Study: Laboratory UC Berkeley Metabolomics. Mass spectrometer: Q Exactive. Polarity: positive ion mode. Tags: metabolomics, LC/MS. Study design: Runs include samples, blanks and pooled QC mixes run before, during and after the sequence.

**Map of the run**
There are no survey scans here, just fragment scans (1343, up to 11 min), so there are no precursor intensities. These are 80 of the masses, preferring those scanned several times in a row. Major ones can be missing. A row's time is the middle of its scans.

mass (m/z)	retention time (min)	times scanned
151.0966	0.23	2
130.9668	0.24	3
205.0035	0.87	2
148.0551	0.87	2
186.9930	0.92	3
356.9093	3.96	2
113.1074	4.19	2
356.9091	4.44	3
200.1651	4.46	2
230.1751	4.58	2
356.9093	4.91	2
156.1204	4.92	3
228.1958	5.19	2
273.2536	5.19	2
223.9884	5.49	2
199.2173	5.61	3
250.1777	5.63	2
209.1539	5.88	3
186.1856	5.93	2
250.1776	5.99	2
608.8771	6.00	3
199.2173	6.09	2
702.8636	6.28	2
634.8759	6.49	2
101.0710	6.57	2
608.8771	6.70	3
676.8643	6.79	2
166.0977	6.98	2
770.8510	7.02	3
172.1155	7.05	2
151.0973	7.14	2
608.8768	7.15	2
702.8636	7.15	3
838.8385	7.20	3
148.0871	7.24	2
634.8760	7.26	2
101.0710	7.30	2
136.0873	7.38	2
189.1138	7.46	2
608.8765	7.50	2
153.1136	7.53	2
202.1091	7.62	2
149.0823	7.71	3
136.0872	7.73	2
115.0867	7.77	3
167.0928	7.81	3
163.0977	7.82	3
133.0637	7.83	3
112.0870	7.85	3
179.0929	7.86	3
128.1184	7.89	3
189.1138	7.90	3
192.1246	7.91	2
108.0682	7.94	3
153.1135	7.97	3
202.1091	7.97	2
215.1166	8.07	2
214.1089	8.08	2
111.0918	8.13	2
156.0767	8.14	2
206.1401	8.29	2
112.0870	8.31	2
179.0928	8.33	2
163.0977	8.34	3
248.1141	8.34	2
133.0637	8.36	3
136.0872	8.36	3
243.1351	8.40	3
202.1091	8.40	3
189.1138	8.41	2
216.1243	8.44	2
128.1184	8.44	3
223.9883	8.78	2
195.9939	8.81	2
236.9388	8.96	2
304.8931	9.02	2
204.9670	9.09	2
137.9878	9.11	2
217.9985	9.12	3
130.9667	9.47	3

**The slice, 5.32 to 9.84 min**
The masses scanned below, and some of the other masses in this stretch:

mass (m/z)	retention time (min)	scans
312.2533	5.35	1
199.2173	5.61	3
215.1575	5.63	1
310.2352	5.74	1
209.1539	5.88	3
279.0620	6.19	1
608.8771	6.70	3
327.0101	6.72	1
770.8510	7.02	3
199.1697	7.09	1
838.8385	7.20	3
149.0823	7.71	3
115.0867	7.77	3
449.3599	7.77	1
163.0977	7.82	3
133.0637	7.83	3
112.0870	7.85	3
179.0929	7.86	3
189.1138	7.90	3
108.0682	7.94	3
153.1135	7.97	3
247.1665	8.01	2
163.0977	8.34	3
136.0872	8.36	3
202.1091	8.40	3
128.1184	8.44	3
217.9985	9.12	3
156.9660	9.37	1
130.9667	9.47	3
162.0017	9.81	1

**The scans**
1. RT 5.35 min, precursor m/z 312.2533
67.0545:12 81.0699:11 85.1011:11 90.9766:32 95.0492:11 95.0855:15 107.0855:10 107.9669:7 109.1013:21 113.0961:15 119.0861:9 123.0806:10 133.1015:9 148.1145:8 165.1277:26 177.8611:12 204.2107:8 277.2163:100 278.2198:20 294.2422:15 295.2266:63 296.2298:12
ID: Ion C18H34NO3+, likely [M+NH4]+ of C18H30O3; structure open.
Candidates for C18H30O3 [M+NH4]+, with the chance of each: 8-(5-hexylfuran-2-yl)octanoic acid, CCCCCCc1ccc(CCCCCCCC(=O)O)o1: 0.42; 5-pentyl-2-furannonanoic acid, CCCCCc1ccc(CCCCCCCCC(=O)O)o1: 0.04; other: 0.54
Assigned peaks: m/z 295.2266 C18H31O3+; m/z 294.2422 C18H32NO2+; m/z 277.2163 C18H29O2+; m/z 165.1277 C11H17O+; m/z 133.1015 C10H13+; m/z 123.0806 C8H11O+; m/z 119.0861 C9H11+; m/z 113.0961 C7H13O+; m/z 109.1013 C8H13+; m/z 107.0855 C8H11+; m/z 95.0855 C7H11+; m/z 95.0492 C6H7O+; m/z 85.1011 C6H13+; m/z 81.0699 C6H9+; m/z 67.0545 C5H7+

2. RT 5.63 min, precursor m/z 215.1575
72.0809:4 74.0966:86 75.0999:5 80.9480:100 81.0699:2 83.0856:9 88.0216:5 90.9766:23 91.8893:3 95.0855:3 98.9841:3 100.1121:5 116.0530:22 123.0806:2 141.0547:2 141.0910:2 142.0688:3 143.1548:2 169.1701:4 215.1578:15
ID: Ion formula C11H23N2S+; adduct and structure open.

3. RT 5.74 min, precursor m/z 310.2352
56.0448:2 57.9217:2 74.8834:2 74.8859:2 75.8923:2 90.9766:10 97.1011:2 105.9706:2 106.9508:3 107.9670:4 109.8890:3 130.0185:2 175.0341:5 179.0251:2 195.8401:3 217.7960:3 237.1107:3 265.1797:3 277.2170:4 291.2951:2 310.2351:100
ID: Ion formula C16H33NNaO3+; adduct and structure open. Another ion of the same compound would help confirm this.

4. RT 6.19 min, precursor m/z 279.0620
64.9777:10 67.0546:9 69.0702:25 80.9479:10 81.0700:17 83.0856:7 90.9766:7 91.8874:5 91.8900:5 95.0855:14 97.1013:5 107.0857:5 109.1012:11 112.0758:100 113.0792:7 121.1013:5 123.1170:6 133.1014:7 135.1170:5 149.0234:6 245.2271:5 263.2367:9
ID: By mass alone: 123.1170 C9H15+, 121.1013 C9H13+, 109.1012 C8H13+, 97.1013 C7H13+, 95.0855 C7H11+, 83.0856 C6H11+, 81.0700 C6H9+, 69.0702 C5H9+, 67.0546 C5H7+. Ranked ion formulas (unconfirmed): C12H11N2O6+, score 0.28.

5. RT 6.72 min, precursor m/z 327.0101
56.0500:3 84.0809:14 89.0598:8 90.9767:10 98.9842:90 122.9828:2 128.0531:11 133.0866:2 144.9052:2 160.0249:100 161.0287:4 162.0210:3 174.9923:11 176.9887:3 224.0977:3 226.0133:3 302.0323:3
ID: By mass alone: 89.0598 C4H9O2+, 84.0809 C5H10N+.

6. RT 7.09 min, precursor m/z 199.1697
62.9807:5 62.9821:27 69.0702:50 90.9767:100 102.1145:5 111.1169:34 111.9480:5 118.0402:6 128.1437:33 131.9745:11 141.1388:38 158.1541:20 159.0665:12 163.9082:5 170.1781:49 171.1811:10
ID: Ion C12H23O2+, likely [M+H]+ of C12H22O2; structure open. Some main peaks are unassigned, so the spectrum may be mixed.

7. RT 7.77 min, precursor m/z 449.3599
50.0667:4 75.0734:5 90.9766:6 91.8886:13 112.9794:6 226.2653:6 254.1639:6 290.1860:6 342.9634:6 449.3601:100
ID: Tentative composition C26H50NaO4+. Another ion of the same compound would help confirm this.

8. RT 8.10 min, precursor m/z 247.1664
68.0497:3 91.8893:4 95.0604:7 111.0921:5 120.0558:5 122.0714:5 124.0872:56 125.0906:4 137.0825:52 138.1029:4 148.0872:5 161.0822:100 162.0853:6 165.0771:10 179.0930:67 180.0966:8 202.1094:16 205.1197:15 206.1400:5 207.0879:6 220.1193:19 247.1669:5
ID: Tentative composition C12H19N6+. Another ion of the same compound would help confirm this.
Assigned peaks: m/z 247.1669 precursor; m/z 206.1400 C10H16N5+; m/z 205.1197 C9H13N6+; m/z 202.1094 C10H12N5+; m/z 161.0822 C8H9N4+; m/z 148.0872 C8H10N3+; m/z 138.1029 C7H12N3+; m/z 137.0825 C6H9N4+; m/z 124.0872 C6H10N3+; m/z 122.0714 C6H8N3+; m/z 120.0558 C6H6N3+; m/z 111.0921 C6H11N2+; m/z 95.0604 C5H7N2+

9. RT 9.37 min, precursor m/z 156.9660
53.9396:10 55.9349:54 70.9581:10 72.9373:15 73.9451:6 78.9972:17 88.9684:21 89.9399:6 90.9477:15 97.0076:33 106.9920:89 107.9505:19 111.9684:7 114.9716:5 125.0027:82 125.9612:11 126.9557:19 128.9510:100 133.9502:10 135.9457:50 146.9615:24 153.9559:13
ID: Likely inorganic or metal-containing ion.

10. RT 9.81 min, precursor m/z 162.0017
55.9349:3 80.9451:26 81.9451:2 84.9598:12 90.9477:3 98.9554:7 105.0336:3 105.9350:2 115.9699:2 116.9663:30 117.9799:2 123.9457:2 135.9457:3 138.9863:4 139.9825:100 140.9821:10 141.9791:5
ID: Likely inorganic or metal-containing ion.

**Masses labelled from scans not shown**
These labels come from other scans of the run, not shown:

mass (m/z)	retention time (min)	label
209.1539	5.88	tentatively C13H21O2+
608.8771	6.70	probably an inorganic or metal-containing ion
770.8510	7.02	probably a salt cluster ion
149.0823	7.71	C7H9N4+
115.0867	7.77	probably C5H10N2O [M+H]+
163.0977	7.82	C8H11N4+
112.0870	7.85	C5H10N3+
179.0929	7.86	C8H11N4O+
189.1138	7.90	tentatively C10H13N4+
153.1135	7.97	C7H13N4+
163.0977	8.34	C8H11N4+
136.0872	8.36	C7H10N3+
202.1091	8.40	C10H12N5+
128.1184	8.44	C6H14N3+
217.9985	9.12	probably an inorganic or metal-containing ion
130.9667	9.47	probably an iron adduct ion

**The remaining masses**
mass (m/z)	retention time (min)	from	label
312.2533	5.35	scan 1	probably C18H30O3 [M+NH4]+
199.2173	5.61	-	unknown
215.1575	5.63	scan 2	probably C11H23N2S+
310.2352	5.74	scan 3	probably C16H33NNaO3+
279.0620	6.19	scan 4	unknown
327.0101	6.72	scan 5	unknown
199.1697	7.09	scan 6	probably C12H22O2 [M+H]+ (the spectrum may be mixed)
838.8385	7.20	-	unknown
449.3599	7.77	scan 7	tentatively C26H50NaO4+
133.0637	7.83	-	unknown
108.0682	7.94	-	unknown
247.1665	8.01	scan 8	tentatively C12H19N6+
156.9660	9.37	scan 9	probably an inorganic or metal-containing ion
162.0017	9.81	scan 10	probably an inorganic or metal-containing ion